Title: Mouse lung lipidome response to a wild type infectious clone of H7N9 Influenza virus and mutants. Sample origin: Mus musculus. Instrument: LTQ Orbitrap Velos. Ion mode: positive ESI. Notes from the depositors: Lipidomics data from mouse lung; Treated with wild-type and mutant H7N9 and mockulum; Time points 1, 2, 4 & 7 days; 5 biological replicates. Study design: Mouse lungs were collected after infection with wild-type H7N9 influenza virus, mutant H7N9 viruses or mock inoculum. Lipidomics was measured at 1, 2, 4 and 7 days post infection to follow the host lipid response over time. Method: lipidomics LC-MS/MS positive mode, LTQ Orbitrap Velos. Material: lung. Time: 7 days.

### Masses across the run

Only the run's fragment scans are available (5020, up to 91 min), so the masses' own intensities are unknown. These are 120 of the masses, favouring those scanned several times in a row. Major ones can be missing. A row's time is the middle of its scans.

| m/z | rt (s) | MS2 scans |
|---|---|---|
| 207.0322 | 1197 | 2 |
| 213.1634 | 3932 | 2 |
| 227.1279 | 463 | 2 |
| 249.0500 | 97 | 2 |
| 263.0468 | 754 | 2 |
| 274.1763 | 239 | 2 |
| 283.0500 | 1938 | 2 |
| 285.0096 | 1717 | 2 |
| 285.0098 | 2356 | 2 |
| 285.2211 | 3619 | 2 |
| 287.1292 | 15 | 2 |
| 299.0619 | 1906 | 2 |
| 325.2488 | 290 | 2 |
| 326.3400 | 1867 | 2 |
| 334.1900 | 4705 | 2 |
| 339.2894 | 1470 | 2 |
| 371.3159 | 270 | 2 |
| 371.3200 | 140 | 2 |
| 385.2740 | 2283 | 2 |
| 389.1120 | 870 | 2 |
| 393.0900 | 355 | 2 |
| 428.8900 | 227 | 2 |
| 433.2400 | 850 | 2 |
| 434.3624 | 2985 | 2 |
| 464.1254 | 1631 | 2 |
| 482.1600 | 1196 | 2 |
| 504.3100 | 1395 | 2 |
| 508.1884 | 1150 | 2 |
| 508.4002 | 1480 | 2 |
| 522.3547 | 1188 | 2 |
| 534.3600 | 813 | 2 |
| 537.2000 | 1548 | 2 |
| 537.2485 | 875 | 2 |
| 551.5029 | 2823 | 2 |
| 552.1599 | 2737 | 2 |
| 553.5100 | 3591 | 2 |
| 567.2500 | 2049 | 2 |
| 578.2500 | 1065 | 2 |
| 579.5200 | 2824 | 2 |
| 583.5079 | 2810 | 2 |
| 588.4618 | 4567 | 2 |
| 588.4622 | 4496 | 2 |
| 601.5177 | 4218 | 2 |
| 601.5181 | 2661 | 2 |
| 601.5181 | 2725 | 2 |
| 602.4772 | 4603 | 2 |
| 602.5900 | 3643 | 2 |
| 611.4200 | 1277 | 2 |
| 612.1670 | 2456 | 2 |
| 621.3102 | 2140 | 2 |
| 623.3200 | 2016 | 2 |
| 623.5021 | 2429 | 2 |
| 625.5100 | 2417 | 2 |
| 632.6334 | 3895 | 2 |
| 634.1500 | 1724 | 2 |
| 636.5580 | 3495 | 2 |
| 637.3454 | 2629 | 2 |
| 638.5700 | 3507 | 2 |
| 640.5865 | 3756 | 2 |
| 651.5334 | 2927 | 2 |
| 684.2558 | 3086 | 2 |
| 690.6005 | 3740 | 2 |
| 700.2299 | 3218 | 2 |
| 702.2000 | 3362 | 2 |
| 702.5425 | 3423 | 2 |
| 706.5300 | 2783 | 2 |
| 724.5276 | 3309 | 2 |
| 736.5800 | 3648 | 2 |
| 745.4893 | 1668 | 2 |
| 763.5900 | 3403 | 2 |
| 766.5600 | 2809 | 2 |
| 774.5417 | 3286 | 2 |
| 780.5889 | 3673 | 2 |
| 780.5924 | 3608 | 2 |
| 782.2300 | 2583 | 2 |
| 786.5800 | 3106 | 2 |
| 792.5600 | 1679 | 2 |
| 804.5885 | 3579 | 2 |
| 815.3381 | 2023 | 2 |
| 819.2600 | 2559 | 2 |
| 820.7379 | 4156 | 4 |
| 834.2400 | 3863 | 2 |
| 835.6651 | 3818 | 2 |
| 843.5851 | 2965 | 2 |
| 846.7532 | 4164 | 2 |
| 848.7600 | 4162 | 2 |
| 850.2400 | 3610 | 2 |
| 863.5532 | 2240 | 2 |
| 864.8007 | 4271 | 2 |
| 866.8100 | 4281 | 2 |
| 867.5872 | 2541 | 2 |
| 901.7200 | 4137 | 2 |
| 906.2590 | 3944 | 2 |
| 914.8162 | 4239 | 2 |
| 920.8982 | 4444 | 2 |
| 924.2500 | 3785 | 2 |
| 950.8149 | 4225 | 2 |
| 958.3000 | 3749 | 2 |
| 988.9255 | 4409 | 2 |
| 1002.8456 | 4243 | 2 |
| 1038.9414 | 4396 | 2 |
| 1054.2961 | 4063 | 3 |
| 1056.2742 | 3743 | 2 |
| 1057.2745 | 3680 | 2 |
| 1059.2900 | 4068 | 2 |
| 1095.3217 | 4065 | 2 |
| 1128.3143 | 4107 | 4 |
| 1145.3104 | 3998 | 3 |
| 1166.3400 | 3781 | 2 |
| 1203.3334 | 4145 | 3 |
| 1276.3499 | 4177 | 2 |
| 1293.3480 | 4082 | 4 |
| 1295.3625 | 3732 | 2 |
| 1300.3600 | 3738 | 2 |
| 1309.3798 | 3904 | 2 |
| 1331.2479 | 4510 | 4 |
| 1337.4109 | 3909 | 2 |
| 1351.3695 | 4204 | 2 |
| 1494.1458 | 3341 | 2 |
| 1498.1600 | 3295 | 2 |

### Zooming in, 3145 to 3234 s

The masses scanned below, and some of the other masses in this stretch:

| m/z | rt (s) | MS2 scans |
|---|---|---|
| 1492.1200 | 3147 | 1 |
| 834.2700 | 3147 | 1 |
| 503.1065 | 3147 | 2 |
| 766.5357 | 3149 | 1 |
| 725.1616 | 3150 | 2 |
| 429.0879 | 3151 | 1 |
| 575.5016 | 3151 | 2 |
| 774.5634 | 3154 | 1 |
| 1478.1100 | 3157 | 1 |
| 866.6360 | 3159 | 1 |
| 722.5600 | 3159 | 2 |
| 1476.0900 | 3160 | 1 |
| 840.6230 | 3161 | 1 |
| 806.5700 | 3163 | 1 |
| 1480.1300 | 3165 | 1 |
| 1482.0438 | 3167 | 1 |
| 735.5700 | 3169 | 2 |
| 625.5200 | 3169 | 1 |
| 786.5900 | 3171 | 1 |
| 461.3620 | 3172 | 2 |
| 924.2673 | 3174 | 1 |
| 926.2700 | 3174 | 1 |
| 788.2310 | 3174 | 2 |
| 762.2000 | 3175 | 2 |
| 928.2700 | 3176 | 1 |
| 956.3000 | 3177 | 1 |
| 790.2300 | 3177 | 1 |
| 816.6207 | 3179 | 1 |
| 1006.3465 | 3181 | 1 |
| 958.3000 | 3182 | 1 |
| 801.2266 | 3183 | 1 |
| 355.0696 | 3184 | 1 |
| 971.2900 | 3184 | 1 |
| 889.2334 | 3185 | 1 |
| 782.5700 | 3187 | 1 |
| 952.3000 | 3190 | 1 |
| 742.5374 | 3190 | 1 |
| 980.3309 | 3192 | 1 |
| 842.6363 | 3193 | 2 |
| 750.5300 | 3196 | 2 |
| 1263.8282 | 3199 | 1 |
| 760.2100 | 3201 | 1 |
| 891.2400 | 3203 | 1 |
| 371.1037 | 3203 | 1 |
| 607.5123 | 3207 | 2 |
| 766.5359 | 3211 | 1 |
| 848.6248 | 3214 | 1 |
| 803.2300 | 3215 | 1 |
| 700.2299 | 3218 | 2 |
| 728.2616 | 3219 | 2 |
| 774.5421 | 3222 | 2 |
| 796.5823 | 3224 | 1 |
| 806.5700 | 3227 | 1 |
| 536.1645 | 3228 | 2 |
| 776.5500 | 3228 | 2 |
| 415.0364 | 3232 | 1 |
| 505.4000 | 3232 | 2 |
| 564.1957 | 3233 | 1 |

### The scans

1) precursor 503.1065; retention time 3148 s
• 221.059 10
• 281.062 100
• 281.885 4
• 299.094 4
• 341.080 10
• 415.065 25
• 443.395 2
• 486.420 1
Likely siloxane background ion. This scan alone may not settle the call. Estimated probability 0.93.

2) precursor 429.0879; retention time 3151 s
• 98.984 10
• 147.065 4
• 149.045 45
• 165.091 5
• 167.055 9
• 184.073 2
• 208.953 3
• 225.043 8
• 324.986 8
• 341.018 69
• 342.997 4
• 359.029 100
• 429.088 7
Likely siloxane background ion. Estimated probability 0.95.

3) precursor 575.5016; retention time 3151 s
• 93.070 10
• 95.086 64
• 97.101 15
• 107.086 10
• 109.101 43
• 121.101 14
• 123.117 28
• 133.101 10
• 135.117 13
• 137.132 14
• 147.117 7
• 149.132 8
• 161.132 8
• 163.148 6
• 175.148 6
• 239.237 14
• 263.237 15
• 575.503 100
Ion C37H67O4+, likely [M+H-H2O]+ of C37H68O5; structure open. Estimated probability 0.95.
Peak assignments:
- 575.503 C37H67O4+ precursor
- 263.237 C18H31O+
- 239.237 C16H31O+
- 175.148 C13H19+
- 163.148 C12H19+
- 161.132 C12H17+
- 149.132 C11H17+
- 147.117 C11H15+
- 137.132 C10H17+
- 135.117 C10H15+
- 133.101 C10H13+
- 123.117 C9H15+
- 121.101 C9H13+
- 109.101 C8H13+
- 107.086 C8H11+
- 97.101 C7H13+
- 95.086 C7H11+
- 93.070 C7H9+

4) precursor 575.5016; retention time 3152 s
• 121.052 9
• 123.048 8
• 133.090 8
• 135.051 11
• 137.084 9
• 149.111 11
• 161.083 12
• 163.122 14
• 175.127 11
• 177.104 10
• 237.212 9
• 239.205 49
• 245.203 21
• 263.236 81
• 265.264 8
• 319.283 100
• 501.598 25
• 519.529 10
Composition C37H67O4+; not identified further. This scan alone may not settle the call.

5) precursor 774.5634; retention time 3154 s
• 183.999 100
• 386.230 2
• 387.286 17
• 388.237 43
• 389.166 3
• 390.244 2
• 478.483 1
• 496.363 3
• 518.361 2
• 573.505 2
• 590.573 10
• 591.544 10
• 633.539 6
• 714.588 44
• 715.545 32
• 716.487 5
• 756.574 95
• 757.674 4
Best ion formula, uncertain: C42H81NO9P+. This scan alone may not settle the call.

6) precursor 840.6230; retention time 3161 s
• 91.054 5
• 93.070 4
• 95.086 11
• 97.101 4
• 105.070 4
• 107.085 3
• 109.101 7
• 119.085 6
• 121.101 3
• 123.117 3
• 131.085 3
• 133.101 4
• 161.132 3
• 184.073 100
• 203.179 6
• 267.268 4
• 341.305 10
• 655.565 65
Small ions: 119.085 C9H11+, 109.101 C8H13+, 95.086 C7H11+.

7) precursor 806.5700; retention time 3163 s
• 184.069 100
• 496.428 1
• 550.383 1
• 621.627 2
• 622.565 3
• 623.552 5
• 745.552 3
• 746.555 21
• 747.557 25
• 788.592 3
Best ion formula, uncertain: C46H81NO8P+. Some main peaks are unassigned, so the spectrum may be mixed.

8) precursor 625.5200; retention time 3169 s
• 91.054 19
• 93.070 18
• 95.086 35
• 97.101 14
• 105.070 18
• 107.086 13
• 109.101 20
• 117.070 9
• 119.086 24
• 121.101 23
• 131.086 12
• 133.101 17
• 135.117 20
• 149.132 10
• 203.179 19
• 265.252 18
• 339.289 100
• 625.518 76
Ion C41H69O4+, likely [M+H-H2O]+ of C41H70O5; structure open. Estimated probability 0.98.
Peak assignments:
- 625.518 C41H69O4+ precursor
- 339.289 C21H39O3+
- 265.252 C18H33O+
- 203.179 C15H23+
- 149.132 C11H17+
- 135.117 C10H15+
- 133.101 C10H13+
- 131.086 C10H11+
- 121.101 C9H13+
- 119.086 C9H11+
- 117.070 C9H9+
- 109.101 C8H13+
- 107.086 C8H11+
- 105.070 C8H9+
- 97.101 C7H13+
- 95.086 C7H11+
- 93.070 C7H9+
- 91.054 C7H7+

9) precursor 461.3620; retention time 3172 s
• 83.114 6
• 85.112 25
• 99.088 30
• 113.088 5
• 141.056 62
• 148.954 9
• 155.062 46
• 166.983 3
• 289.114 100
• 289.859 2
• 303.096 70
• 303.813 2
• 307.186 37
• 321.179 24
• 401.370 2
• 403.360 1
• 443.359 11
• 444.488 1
Composition C29H49O4+; not identified further. This scan alone may not settle the call. Some main peaks are unassigned, so the spectrum may be mixed.

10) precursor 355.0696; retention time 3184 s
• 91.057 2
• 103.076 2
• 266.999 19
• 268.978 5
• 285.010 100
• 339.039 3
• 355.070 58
Likely siloxane background ion. Estimated probability 0.95.

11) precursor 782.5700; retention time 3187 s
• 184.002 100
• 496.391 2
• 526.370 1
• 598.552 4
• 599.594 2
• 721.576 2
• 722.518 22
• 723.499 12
Best ion formula, uncertain: C44H81NO8P+.

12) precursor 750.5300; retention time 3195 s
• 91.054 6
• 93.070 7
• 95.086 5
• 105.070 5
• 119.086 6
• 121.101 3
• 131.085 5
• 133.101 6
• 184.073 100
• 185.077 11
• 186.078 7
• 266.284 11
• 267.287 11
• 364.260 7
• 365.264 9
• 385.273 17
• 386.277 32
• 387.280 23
Small ions: 133.101 C10H13+, 119.086 C9H11+, 93.070 C7H9+, 91.054 C7H7+.

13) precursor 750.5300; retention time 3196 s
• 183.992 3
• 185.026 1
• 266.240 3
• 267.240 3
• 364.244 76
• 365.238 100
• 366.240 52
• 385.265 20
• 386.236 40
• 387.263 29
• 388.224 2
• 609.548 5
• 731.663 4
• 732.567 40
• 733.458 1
Candidate ion formulas, none certain: C39H77NO10P+, score 0.14.

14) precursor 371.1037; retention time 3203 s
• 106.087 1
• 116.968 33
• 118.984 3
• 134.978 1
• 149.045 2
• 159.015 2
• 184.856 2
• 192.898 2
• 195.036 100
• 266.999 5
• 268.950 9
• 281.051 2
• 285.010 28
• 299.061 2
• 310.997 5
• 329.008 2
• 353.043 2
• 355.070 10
Likely siloxane background ion. Estimated probability 0.95.

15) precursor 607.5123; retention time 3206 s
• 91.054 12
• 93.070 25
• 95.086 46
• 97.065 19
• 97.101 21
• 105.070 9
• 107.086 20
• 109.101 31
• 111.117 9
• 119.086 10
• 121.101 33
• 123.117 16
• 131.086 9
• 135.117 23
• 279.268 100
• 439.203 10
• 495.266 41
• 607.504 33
Small ions: 135.117 C10H15+, 131.086 C10H11+, 123.117 C9H15+, 121.101 C9H13+, 119.086 C9H11+, 111.117 C8H15+, 109.101 C8H13+, 107.086 C8H11+, 105.070 C8H9+, 97.101 C7H13+, 97.065 C6H9O+, 95.086 C7H11+, 93.070 C7H9+, 91.054 C7H7+.

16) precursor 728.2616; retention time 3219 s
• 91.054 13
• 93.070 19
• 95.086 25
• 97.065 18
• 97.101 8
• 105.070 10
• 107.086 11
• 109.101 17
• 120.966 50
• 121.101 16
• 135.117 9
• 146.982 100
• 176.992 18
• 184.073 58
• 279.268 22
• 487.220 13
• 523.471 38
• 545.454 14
Small ions: 135.117 C10H15+, 121.101 C9H13+, 109.101 C8H13+, 107.086 C8H11+, 105.070 C8H9+, 97.101 C7H13+, 97.065 C6H9O+, 95.086 C7H11+, 93.070 C7H9+, 91.054 C7H7+.

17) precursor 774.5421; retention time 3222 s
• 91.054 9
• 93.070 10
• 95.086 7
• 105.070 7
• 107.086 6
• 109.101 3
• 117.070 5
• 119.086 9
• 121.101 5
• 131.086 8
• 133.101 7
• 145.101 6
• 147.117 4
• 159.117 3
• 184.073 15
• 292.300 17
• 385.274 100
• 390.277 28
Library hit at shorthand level: PE O-40:8 | C45H76NO7P | [M+H]+.
Peak assignments:
- 390.277 C20H41NO4P+
- 385.274 C25H37O3+
- 292.300 C20H38N+
- 184.073 C5H15NO4P+
- 159.117 C12H15+
- 147.117 C11H15+
- 145.101 C11H13+
- 133.101 C10H13+
- 131.086 C10H11+
- 121.101 C9H13+
- 119.086 C9H11+
- 117.070 C9H9+
- 109.101 C8H13+
- 107.086 C8H11+
- 105.070 C8H9+
- 95.086 C7H11+
- 93.070 C7H9+
- 91.054 C7H7+

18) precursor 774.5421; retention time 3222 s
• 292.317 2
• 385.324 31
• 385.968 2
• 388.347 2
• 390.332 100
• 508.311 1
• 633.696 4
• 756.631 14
Composition C45H77NO7P+; not identified further. This scan alone may not settle the call.

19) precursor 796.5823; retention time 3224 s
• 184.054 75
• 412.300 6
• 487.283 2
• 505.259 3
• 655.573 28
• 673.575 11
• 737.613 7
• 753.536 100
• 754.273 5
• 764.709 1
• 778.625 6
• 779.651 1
Best ion formula, uncertain: C45H83NO8P+. This scan alone may not settle the call.

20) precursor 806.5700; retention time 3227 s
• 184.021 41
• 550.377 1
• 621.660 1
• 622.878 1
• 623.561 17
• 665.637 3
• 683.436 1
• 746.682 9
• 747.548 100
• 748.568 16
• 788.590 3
Best ion formula, uncertain: C46H81NO8P+. This scan alone may not settle the call. Some main peaks are unassigned, so the spectrum may be mixed.

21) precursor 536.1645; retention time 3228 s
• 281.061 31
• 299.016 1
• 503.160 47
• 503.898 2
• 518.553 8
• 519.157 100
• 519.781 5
Likely siloxane background ion. This scan alone may not settle the call. Estimated probability 0.93.

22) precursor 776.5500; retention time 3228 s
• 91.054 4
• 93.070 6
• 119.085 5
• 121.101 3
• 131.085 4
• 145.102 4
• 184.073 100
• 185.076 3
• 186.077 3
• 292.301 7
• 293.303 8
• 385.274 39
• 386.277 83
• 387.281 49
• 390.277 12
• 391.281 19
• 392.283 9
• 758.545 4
Best ion formula, uncertain: C45H77NO7P+. What was isolated is the M+2 isotope of that ion. Estimated probability 0.56.

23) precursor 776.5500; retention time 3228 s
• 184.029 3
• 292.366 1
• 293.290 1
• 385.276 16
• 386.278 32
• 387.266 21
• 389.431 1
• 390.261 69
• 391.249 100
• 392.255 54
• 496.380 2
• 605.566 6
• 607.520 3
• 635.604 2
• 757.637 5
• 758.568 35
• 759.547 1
Best ion formula, uncertain: C45H77NO7P+. What was isolated is the M+2 isotope of that ion.

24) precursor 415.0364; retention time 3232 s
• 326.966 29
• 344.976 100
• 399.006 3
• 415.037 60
Likely inorganic or metal-containing ion. Estimated probability 0.80.

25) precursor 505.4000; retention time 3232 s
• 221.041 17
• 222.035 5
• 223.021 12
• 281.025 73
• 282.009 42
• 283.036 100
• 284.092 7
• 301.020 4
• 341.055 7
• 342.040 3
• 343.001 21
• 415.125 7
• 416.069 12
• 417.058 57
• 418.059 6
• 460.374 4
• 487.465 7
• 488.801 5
Likely siloxane background ion. This scan alone may not settle the call. Estimated probability 0.93.

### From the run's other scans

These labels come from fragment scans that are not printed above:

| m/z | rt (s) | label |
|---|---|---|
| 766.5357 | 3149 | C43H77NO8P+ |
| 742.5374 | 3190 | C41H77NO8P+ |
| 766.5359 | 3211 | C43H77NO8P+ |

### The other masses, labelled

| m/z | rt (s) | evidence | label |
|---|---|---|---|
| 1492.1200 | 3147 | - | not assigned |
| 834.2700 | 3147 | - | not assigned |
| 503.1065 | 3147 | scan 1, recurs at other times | probably a siloxane background ion (perhaps background, or a peak's tail) |
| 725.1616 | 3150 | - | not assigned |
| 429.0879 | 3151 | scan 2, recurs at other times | probably a siloxane background ion (perhaps background, or a peak's tail) |
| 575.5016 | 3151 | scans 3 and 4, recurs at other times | probably C37H68O5 [M+H-H2O]+ (perhaps background, or a peak's tail) |
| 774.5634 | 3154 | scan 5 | tentatively C42H81NO9P+ |
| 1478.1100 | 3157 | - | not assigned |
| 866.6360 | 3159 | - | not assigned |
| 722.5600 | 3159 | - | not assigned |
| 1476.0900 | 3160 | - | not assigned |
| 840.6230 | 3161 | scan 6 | not assigned |
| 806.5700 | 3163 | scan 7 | tentatively C46H81NO8P+ (the spectrum may be mixed) |
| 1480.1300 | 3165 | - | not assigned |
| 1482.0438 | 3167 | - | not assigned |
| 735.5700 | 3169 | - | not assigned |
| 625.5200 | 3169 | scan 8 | probably C41H70O5 [M+H-H2O]+ |
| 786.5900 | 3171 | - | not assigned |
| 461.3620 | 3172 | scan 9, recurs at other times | probably C29H49O4+ (the spectrum may be mixed) (perhaps background, or a peak's tail) |
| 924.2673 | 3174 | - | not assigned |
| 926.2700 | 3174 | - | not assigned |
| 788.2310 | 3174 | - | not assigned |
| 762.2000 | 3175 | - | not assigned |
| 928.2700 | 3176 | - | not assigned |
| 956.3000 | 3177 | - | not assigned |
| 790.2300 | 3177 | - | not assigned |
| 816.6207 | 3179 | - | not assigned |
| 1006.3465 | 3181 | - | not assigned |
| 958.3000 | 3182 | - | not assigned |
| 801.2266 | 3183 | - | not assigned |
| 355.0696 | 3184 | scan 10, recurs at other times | probably a siloxane background ion (perhaps background, or a peak's tail) |
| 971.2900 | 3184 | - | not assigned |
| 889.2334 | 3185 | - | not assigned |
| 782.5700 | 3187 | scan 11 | tentatively C44H81NO8P+ |
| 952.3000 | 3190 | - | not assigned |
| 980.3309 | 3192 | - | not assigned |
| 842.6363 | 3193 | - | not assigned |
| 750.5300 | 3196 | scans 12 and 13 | not assigned |
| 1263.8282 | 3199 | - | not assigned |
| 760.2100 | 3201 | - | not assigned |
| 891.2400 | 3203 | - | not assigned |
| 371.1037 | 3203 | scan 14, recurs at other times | probably a siloxane background ion (perhaps background, or a peak's tail) |
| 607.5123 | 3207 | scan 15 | not assigned |
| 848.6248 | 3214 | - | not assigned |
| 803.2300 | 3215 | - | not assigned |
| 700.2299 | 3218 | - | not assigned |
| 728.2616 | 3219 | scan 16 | not assigned |
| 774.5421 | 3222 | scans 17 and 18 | putatively PE O-40:8, C45H76NO7P [M+H]+ |
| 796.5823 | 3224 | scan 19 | tentatively C45H83NO8P+ |
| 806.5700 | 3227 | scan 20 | tentatively C46H81NO8P+ (the spectrum may be mixed) |
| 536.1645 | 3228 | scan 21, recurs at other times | probably a siloxane background ion (perhaps background, or a peak's tail) |
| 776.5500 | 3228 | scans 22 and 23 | perhaps an isotope peak of C45H77NO7P+ |
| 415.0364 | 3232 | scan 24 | probably an inorganic or metal-containing ion |
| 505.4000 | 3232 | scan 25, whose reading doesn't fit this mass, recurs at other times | not assigned (perhaps background, or a peak's tail) |
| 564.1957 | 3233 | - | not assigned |